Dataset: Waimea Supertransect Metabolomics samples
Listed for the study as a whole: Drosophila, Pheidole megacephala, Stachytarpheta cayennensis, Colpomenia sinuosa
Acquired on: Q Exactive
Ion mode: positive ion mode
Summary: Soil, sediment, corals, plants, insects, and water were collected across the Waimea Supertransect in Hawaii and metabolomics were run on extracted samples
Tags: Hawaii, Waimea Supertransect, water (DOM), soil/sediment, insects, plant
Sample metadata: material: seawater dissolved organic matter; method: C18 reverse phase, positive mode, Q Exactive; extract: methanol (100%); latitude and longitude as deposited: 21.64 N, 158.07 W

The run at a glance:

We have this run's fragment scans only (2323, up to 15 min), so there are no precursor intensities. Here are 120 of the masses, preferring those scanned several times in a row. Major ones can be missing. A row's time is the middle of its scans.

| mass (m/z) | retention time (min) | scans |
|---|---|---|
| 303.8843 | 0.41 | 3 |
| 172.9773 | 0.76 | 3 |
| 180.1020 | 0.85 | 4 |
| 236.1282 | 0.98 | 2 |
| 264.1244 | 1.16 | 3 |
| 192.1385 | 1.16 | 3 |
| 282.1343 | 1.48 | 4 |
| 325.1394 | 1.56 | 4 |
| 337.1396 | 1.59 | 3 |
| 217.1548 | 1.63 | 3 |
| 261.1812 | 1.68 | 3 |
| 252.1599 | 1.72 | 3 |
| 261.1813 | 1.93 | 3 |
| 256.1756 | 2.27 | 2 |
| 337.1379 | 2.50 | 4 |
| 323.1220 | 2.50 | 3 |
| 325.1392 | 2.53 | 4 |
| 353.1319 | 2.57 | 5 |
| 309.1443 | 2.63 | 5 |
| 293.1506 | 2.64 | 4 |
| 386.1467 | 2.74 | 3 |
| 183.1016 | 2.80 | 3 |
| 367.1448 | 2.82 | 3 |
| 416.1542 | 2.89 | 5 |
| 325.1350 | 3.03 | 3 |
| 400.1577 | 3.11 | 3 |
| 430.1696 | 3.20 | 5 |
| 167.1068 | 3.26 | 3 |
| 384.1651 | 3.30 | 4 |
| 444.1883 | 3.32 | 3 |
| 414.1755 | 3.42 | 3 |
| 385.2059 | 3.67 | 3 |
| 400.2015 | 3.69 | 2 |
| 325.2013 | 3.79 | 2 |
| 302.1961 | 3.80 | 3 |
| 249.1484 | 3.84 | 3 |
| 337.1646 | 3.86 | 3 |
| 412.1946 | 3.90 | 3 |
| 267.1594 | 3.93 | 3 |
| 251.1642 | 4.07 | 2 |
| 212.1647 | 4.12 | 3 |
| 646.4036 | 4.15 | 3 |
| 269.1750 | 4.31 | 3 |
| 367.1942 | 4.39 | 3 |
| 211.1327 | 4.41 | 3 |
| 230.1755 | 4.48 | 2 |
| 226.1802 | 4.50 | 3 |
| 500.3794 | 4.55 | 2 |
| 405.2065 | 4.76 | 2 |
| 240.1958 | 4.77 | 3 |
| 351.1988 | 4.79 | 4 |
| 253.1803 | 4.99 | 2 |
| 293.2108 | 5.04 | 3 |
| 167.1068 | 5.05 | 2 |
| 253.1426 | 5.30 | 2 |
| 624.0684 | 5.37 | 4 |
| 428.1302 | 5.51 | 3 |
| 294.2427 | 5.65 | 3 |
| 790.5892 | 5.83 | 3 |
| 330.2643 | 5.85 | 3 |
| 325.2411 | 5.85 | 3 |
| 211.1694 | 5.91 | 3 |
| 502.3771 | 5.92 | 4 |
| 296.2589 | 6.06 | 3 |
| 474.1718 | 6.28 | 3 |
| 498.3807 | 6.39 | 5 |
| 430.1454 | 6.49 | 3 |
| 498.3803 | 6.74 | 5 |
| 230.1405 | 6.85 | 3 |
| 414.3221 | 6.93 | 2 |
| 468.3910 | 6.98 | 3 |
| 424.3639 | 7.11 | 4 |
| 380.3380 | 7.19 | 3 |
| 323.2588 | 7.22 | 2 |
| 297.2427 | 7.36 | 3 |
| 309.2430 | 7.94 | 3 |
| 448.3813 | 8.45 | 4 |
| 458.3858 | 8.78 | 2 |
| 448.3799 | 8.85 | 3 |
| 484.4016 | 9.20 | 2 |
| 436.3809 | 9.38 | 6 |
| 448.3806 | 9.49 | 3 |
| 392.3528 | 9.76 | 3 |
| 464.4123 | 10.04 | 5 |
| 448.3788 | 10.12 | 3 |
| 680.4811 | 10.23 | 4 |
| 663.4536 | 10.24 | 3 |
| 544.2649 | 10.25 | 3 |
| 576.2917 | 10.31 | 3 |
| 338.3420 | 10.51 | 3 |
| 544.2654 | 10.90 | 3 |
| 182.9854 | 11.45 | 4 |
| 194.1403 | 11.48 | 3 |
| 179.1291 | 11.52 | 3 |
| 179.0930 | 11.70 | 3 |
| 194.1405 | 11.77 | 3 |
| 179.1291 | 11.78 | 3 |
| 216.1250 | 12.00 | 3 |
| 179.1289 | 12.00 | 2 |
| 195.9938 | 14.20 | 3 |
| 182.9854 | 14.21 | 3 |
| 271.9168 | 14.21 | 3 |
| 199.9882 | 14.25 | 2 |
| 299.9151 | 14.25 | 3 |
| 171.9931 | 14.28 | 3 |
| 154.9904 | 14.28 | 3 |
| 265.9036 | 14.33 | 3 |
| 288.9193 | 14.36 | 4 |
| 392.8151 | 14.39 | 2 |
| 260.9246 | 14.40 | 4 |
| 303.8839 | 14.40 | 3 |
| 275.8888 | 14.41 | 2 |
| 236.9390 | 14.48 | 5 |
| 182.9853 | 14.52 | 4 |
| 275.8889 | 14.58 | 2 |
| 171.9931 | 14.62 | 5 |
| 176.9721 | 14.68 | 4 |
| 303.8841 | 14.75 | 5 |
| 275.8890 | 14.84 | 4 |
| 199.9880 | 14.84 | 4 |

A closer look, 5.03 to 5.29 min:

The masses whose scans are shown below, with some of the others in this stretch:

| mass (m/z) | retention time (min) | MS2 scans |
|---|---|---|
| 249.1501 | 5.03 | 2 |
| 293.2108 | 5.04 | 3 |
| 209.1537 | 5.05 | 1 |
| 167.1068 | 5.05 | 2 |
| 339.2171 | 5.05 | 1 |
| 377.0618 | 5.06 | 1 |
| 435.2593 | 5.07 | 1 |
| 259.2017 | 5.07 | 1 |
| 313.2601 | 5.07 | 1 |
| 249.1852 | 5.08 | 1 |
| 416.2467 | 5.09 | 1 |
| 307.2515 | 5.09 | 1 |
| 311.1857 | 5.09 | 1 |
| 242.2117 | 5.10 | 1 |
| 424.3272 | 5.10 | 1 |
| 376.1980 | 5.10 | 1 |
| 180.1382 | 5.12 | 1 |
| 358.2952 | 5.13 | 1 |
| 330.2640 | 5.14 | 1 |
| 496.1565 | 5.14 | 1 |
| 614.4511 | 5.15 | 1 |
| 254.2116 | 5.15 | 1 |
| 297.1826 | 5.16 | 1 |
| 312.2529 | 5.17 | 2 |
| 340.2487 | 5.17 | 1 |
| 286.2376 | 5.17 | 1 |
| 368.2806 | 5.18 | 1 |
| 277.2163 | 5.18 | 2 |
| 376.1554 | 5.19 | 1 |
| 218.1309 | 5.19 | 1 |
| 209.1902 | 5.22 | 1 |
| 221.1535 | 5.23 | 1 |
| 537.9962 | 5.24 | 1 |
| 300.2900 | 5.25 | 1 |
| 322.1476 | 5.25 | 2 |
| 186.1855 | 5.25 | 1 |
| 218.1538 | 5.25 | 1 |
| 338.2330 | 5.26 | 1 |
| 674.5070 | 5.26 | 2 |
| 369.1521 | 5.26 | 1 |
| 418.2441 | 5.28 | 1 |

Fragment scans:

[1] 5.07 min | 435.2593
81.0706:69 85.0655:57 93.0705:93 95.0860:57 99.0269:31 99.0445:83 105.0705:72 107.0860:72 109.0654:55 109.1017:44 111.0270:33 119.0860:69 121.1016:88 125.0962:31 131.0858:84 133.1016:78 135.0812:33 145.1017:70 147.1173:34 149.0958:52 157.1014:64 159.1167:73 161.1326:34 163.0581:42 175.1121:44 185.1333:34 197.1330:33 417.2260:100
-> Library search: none. Formula: undetermined. Low-mass fragments fit 161.1326 C12H17+, 157.1014 C12H13+, 147.1173 C11H15+, 145.1017 C11H13+, 135.0812 C9H11O+, 133.1016 C10H13+, 131.0858 C10H11+, 121.1016 C9H13+, 119.0860 C9H11+, 109.1017 C8H13+, 109.0654 C7H9O+, 107.0860 C8H11+, 105.0705 C8H9+, 99.0445 C5H7O2+, 95.0860 C7H11+, 93.0705 C7H9+, 85.0655 C5H9O+, 81.0706 C6H9+.

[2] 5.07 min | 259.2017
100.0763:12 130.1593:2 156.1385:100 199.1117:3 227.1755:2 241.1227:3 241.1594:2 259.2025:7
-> Likely formula C13H26N2O3 ([M+H]+, ion C13H27N2O3+). Estimated probability 0.96. Likely class: Carboxylic acids and derivatives.
Peak formulas, by exact mass:
  100.0763 C5H10NO+
  156.1385 C9H18NO+
  259.2025 C13H27N2O3+ (precursor)

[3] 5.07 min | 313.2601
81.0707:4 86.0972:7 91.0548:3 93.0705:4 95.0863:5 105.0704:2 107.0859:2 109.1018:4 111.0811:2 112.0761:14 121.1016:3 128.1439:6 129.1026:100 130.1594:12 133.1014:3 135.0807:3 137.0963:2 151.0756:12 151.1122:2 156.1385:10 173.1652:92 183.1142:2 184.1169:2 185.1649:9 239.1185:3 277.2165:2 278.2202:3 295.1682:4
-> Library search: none. Tentative formulas, best first: C16H33N4O2+, score 0.40. Low-mass fragments fit 130.1594 C8H20N+, 129.1026 C6H13N2O+, 128.1439 C8H18N+, 112.0761 C6H10NO+, 95.0863 C7H11+, 86.0972 C5H12N+.

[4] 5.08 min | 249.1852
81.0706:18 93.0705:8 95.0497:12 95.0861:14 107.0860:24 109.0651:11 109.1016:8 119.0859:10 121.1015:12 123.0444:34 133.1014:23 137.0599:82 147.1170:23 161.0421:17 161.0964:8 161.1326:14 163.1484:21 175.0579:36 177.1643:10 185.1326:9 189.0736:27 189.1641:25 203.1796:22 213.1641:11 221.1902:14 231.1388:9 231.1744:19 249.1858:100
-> Ion formula C16H25O2+; adduct and structure open. Estimated probability 0.99.
Peak formulas, by exact mass:
  81.0706 C6H9+
  93.0705 C7H9+
  95.0497 C6H7O+
  95.0861 C7H11+
  107.0860 C8H11+
  109.0651 C7H9O+
  109.1016 C8H13+
  119.0859 C9H11+
  121.1015 C9H13+
  123.0444 C7H7O2+
  133.1014 C10H13+
  137.0599 C8H9O2+
  147.1170 C11H15+
  161.0964 C11H13O+
  161.1326 C12H17+
  163.1484 C12H19+
  177.1643 C13H21+
  185.1326 C14H17+
  189.1641 C14H21+
  203.1796 C15H23+
  213.1641 C16H21+
  221.1902 C15H25O+
  231.1744 C16H23O+
  249.1858 C16H25O2+ (precursor)

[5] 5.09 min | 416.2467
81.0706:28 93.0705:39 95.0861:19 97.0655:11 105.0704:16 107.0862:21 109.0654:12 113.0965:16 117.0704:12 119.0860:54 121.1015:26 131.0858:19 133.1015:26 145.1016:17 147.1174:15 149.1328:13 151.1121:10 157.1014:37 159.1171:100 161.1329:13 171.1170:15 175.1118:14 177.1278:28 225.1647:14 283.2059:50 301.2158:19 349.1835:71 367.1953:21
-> Ion formula probably C21H38NO5S+. Estimated probability 0.60.
Peak formulas, by exact mass:
  81.0706 C6H9+
  93.0705 C7H9+
  95.0861 C7H11+
  97.0655 C6H9O+
  105.0704 C8H9+
  107.0862 C8H11+
  109.0654 C7H9O+
  113.0965 C7H13O+
  117.0704 C9H9+
  119.0860 C9H11+
  121.1015 C9H13+
  131.0858 C10H11+
  133.1015 C10H13+
  145.1016 C11H13+
  147.1174 C11H15+
  149.1328 C11H17+
  151.1121 C10H15O+
  157.1014 C12H13+
  159.1171 C12H15+
  161.1329 C12H17+
  171.1170 C13H15+
  175.1118 C12H15O+
  177.1278 C12H17O+
  225.1647 C17H21+
  283.2059 C20H27O+
  349.1835 C20H29O3S+
  367.1953 C20H31O4S+

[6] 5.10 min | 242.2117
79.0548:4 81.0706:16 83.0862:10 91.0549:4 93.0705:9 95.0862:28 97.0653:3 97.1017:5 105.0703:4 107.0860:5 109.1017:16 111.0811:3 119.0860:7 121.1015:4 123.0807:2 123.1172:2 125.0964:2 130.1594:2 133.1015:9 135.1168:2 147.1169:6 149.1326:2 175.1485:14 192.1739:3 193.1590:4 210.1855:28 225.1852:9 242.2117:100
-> Ion formula C14H28NO2+; adduct and structure open. Estimated probability 1.00.
Peak formulas, by exact mass:
  79.0548 C6H7+
  81.0706 C6H9+
  83.0862 C6H11+
  91.0549 C7H7+
  93.0705 C7H9+
  95.0862 C7H11+
  97.0653 C6H9O+
  97.1017 C7H13+
  105.0703 C8H9+
  107.0860 C8H11+
  109.1017 C8H13+
  111.0811 C7H11O+
  119.0860 C9H11+
  121.1015 C9H13+
  123.0807 C8H11O+
  123.1172 C9H15+
  125.0964 C8H13O+
  130.1594 C8H20N+
  133.1015 C10H13+
  147.1169 C11H15+
  149.1326 C11H17+
  175.1485 C13H19+
  193.1590 C13H21O+
  210.1855 C13H24NO+
  225.1852 C14H25O2+
  242.2117 C14H28NO2+ (precursor)

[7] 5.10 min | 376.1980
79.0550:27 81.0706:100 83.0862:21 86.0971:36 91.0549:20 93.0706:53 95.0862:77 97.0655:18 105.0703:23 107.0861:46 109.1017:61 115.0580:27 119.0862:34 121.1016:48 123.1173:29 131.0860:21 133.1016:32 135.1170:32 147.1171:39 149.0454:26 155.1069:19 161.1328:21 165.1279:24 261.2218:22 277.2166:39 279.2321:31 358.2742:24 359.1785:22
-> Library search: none. Tentative formulas, best first: C17H30NO8+, score 0.23; C18H34NO3S2+, score 0.17. Low-mass fragments fit 165.1279 C11H17O+, 161.1328 C12H17+, 149.0454 C5H9O5+, 147.1171 C11H15+, 135.1170 C10H15+, 133.1016 C10H13+, 131.0860 C10H11+, 123.1173 C9H15+, 121.1016 C9H13+, 119.0862 C9H11+, 109.1017 C8H13+, 107.0861 C8H11+, 105.0703 C8H9+, 97.0655 C6H9O+, 95.0862 C7H11+, 93.0706 C7H9+, 91.0549 C7H7+, 86.0971 C5H12N+, 83.0862 C6H11+, 81.0706 C6H9+, 79.0550 C6H7+. Possible markers: 91.0549 (benzyl or tropylium), 86.0971 (leucine or isoleucine immonium).

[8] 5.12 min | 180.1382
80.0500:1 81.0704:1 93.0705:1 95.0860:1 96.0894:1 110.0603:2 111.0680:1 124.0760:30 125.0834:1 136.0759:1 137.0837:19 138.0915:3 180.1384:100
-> Ion formula C11H18NO+; adduct and structure open. Estimated probability 1.00.
Peak formulas, by exact mass:
  95.0860 C7H11+
  110.0603 C6H8NO+
  124.0760 C7H10NO+
  137.0837 C8H11NO+•
  138.0915 C8H12NO+
  180.1384 C11H18NO+ (precursor)

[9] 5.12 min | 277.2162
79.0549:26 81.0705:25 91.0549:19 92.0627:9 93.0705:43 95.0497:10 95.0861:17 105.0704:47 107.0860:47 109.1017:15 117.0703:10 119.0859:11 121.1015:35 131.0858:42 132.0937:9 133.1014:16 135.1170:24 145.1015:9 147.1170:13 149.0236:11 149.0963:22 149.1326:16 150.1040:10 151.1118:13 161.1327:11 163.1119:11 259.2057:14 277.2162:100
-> Ion formula C18H29O2+; adduct and structure open. Estimated probability 1.00.
Peak formulas, by exact mass:
  79.0549 C6H7+
  81.0705 C6H9+
  91.0549 C7H7+
  92.0627 C7H8+•
  93.0705 C7H9+
  95.0497 C6H7O+
  95.0861 C7H11+
  105.0704 C8H9+
  107.0860 C8H11+
  109.1017 C8H13+
  117.0703 C9H9+
  119.0859 C9H11+
  121.1015 C9H13+
  131.0858 C10H11+
  132.0937 C10H12+•
  133.1014 C10H13+
  135.1170 C10H15+
  145.1015 C11H13+
  147.1170 C11H15+
  149.0963 C10H13O+
  149.1326 C11H17+
  150.1040 C10H14O+•
  151.1118 C10H15O+
  161.1327 C12H17+
  163.1119 C11H15O+
  259.2057 C18H27O+
  277.2162 C18H29O2+ (precursor)

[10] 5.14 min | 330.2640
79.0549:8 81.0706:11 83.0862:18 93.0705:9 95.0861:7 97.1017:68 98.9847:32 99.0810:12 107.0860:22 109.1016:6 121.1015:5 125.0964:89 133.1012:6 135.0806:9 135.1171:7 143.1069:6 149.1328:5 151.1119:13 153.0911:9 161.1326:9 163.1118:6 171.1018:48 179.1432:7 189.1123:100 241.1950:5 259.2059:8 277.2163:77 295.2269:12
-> Likely formula C18H32O4 ([M+NH4]+, ion C18H36NO4+). Estimated probability 0.97. Likely class: Fatty Acyls.
Peak formulas, by exact mass:
  79.0549 C6H7+
  81.0706 C6H9+
  83.0862 C6H11+
  93.0705 C7H9+
  95.0861 C7H11+
  97.1017 C7H13+
  99.0810 C6H11O+
  107.0860 C8H11+
  109.1016 C8H13+
  121.1015 C9H13+
  125.0964 C8H13O+
  133.1012 C10H13+
  135.0806 C9H11O+
  135.1171 C10H15+
  143.1069 C8H15O2+
  149.1328 C11H17+
  151.1119 C10H15O+
  153.0911 C9H13O2+
  161.1326 C12H17+
  163.1118 C11H15O+
  171.1018 C9H15O3+
  179.1432 C12H19O+
  189.1123 C9H17O4+
  259.2059 C18H27O+
  295.2269 C18H31O3+

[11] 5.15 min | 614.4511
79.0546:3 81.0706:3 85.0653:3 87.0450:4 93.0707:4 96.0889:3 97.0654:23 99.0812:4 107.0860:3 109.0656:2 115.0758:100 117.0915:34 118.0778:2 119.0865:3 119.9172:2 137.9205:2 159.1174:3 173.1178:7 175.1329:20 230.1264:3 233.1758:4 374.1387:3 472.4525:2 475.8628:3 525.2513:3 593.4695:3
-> Likely formula C30H60O11 ([M+NH4]+, ion C30H64NO11+). Estimated probability 0.93.
Peak formulas, by exact mass:
  87.0450 C4H7O2+
  97.0654 C6H9O+
  115.0758 C6H11O2+
  117.0915 C6H13O2+
  173.1178 C9H17O3+
  175.1329 C9H19O3+
  233.1758 C12H25O4+
Structure candidates for C30H60O11 [M+NH4]+, most likely first:
  CC(O)COC(C)COC(C)COC(C)COC(C)COC(C)COC(C)COC(C)COC(C)COCC1CO1 (in silico) (14%)
  CC(CO)OCC(C)OCC(C)OCC(C)OCC(C)OCC(C)OCC(C)OCC(C)OCC(C)OCC1CO1 (in silico) (3%)
  other (83%)

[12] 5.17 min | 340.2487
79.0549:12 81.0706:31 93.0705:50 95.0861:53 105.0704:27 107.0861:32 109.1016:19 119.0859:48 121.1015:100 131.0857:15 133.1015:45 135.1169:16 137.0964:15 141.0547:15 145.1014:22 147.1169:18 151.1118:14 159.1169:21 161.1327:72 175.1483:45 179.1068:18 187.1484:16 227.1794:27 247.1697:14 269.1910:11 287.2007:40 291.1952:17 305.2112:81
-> Likely formula C19H30O4 ([M+NH4]+, ion C19H34NO4+). Estimated probability 0.98.
Peak formulas, by exact mass:
  79.0549 C6H7+
  81.0706 C6H9+
  93.0705 C7H9+
  95.0861 C7H11+
  105.0704 C8H9+
  107.0861 C8H11+
  109.1016 C8H13+
  119.0859 C9H11+
  121.1015 C9H13+
  131.0857 C10H11+
  133.1015 C10H13+
  135.1169 C10H15+
  137.0964 C9H13O+
  141.0547 C7H9O3+
  145.1014 C11H13+
  147.1169 C11H15+
  151.1118 C10H15O+
  159.1169 C12H15+
  161.1327 C12H17+
  175.1483 C13H19+
  179.1068 C11H15O2+
  247.1697 C16H23O2+
  269.1910 C19H25O+
  287.2007 C19H27O2+

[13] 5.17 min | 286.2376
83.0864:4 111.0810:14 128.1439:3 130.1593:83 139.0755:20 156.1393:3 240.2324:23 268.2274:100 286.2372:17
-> Likely formula C16H31NO3 ([M+H]+, ion C16H32NO3+). Estimated probability 0.99. Likely class: Fatty Acyls.
Peak formulas, by exact mass:
  111.0810 C7H11O+
  130.1593 C8H20N+
  139.0755 C8H11O2+
  240.2324 C15H30NO+
  268.2274 C16H30NO2+
  286.2372 C16H32NO3+ (precursor)
Structure candidates for C16H31NO3 [M+H]+, most likely first:
  CCCCN(CCCC)C(=O)CCCCCCC(=O)O (in silico) (14%)
  8-(octylamino)-8-oxooctanoic acid, CCCCCCCCNC(=O)CCCCCCC(=O)O (5%)
  other (81%)

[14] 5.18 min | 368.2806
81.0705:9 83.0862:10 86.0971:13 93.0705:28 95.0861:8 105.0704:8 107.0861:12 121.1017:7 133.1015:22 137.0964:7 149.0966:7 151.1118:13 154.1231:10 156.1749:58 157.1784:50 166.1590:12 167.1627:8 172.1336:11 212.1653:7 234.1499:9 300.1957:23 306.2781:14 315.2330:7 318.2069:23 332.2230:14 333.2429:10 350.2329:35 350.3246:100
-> Ion formula probably C21H38NO4+.

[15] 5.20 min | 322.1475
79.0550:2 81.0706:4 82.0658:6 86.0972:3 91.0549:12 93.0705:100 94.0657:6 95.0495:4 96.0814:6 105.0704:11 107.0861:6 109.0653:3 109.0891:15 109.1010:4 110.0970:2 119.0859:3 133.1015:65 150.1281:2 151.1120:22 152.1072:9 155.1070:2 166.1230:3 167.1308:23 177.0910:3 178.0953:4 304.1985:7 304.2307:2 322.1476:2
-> Likely formula C17H23NO3S ([M+H]+, ion C17H24NO3S+). Estimated probability 0.77.
Peak formulas, by exact mass:
  81.0706 C6H9+
  82.0658 C5H8N+
  91.0549 C7H7+
  93.0705 C7H9+
  94.0657 C6H8N+
  96.0814 C6H10N+
  105.0704 C8H9+
  107.0861 C8H11+
  109.1010 C8H13+
  133.1015 C10H13+
  151.1120 C10H15O+
  152.1072 C9H14NO+
  322.1476 C17H24NO3S+ (precursor)

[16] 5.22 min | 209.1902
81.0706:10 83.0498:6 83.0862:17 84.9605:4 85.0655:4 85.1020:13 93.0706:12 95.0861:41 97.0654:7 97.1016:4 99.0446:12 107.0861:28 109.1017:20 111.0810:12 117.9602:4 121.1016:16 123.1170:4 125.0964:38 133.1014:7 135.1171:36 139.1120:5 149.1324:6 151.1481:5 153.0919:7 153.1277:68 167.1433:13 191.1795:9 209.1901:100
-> Ion formula C14H25O+; adduct and structure open. Estimated probability 1.00.
Peak formulas, by exact mass:
  81.0706 C6H9+
  83.0498 C5H7O+
  83.0862 C6H11+
  85.0655 C5H9O+
  85.1020 C6H13+
  93.0706 C7H9+
  95.0861 C7H11+
  97.0654 C6H9O+
  97.1016 C7H13+
  107.0861 C8H11+
  109.1017 C8H13+
  111.0810 C7H11O+
  121.1016 C9H13+
  123.1170 C9H15+
  125.0964 C8H13O+
  135.1171 C10H15+
  139.1120 C9H15O+
  149.1324 C11H17+
  151.1481 C11H19+
  153.1277 C10H17O+
  167.1433 C11H19O+
  191.1795 C14H23+
  209.1901 C14H25O+ (precursor)

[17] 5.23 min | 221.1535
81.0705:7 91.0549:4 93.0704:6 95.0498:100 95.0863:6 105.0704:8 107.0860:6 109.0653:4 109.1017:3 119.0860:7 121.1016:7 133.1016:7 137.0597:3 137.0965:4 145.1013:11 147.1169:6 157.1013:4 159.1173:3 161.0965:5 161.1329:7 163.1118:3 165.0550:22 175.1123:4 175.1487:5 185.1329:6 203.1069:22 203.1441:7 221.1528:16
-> Ion formula C14H21O2+; adduct and structure open. Estimated probability 1.00.
Peak formulas, by exact mass:
  81.0705 C6H9+
  91.0549 C7H7+
  93.0704 C7H9+
  95.0498 C6H7O+
  95.0863 C7H11+
  105.0704 C8H9+
  107.0860 C8H11+
  109.0653 C7H9O+
  119.0860 C9H11+
  121.1016 C9H13+
  133.1016 C10H13+
  145.1013 C11H13+
  147.1169 C11H15+
  161.0965 C11H13O+
  161.1329 C12H17+
  175.1123 C12H15O+
  175.1487 C13H19+
  185.1329 C14H17+
  203.1441 C14H19O+
  221.1528 C14H21O2+ (precursor)

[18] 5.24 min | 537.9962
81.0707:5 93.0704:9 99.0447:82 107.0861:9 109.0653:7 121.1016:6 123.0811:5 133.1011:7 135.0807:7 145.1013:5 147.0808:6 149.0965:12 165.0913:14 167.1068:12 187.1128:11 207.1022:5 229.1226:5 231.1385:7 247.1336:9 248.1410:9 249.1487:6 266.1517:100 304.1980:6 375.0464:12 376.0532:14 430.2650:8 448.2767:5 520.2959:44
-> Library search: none. Formula: undetermined. Low-mass fragments fit 149.0965 C10H13O+, 133.1011 C10H13+, 123.0811 C8H11O+, 121.1016 C9H13+, 109.0653 C7H9O+, 107.0861 C8H11+, 99.0447 C5H7O2+, 93.0704 C7H9+.

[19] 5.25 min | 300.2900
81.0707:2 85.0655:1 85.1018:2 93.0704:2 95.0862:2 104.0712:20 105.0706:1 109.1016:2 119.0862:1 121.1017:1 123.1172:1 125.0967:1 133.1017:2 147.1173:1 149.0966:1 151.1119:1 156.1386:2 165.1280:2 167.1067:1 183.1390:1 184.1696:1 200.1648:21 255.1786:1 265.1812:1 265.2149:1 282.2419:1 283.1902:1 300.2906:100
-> Likely formula C18H37NO2 ([M+H]+, ion C18H38NO2+). Estimated probability 0.84.
Peak formulas, by exact mass:
  81.0707 C6H9+
  85.0655 C5H9O+
  85.1018 C6H13+
  93.0704 C7H9+
  95.0862 C7H11+
  104.0712 C4H10NO2+
  105.0706 C8H9+
  109.1016 C8H13+
  119.0862 C9H11+
  121.1017 C9H13+
  123.1172 C9H15+
  125.0967 C8H13O+
  133.1017 C10H13+
  147.1173 C11H15+
  151.1119 C10H15O+
  156.1386 C9H18NO+
  165.1280 C11H17O+
  184.1696 C11H22NO+
  200.1648 C11H22NO2+
  300.2906 C18H38NO2+ (precursor)

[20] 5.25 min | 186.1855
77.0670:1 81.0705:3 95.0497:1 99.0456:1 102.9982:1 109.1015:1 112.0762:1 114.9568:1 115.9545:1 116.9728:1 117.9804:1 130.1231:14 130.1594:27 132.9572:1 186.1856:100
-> Likely formula C11H23NO ([M+H]+, ion C11H24NO+). Estimated probability 0.96.
Peak formulas, by exact mass:
  81.0705 C6H9+
  130.1231 C7H16NO+
  130.1594 C8H20N+
  186.1856 C11H24NO+ (precursor)
Structure candidates for C11H23NO [M+H]+, most likely first:
  N,N-dibutylpropanamide, CCCCN(CCCC)C(=O)CC (20%)
  other (80%)

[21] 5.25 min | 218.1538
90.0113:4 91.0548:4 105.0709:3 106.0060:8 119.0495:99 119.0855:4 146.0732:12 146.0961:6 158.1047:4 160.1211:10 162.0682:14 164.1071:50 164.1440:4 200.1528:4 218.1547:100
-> Likely formula C14H19NO ([M+H]+, ion C14H20NO+). Estimated probability 0.95. Likely class: Benzene and substituted derivatives.
Peak formulas, by exact mass:
  91.0548 C7H7+
  119.0495 C8H7O+
  146.0732 C10H10O+•
  164.1071 C10H14NO+
  218.1547 C14H20NO+ (precursor)

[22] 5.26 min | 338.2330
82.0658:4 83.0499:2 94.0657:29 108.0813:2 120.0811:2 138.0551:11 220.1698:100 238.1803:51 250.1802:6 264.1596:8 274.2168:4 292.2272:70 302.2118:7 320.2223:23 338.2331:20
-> Likely formula C19H31NO4 ([M+H]+, ion C19H32NO4+). Estimated probability 0.99.
Peak formulas, by exact mass:
  94.0657 C6H8N+
  138.0551 C7H8NO2+
  220.1698 C14H22NO+
  238.1803 C14H24NO2+
  264.1596 C15H22NO3+
  302.2118 C19H28NO2+
  320.2223 C19H30NO3+
  338.2331 C19H32NO4+ (precursor)

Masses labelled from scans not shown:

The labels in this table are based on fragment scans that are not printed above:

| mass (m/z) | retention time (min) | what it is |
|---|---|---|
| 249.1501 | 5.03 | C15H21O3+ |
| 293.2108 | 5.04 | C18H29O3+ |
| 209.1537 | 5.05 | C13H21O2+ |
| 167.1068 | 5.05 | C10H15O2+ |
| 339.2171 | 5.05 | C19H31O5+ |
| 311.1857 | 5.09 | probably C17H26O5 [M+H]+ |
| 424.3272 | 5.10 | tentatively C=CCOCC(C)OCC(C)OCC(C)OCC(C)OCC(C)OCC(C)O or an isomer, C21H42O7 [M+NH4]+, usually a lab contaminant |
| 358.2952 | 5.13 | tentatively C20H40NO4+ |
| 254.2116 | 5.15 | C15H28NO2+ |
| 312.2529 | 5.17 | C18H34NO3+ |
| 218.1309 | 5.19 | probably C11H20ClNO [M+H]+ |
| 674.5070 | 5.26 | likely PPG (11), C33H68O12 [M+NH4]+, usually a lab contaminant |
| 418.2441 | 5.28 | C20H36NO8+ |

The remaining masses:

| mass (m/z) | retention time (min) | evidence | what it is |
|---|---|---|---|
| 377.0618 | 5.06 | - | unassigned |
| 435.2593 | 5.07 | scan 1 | unassigned |
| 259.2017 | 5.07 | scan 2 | probably C13H26N2O3 [M+H]+ |
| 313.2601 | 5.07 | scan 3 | unassigned |
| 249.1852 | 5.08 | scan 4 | C16H25O2+ |
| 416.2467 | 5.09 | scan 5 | tentatively C21H38NO5S+ |
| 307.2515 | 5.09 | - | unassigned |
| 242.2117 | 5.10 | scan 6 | C14H28NO2+ |
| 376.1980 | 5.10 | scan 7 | unassigned |
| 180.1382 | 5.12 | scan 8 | C11H18NO+ |
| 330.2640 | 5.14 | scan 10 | probably C18H32O4 [M+NH4]+ |
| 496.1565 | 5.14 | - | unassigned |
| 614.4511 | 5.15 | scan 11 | probably C30H60O11 [M+NH4]+ |
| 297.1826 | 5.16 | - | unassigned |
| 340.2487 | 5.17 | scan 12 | probably C19H30O4 [M+NH4]+ |
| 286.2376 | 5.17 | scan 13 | probably C16H31NO3 [M+H]+ |
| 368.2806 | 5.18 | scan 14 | tentatively C21H38NO4+ |
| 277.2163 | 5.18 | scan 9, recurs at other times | C18H29O2+ (perhaps background, or a peak's tail) |
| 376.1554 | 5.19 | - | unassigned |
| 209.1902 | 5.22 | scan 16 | C14H25O+ |
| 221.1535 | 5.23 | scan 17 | C14H21O2+ |
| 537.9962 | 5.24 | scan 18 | unassigned |
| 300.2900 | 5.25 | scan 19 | probably C18H37NO2 [M+H]+ |
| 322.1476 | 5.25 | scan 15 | probably C17H23NO3S [M+H]+ |
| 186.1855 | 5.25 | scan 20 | probably C11H23NO [M+H]+ |
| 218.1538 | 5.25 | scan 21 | probably C14H19NO [M+H]+ |
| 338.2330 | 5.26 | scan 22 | probably C19H31NO4 [M+H]+ |
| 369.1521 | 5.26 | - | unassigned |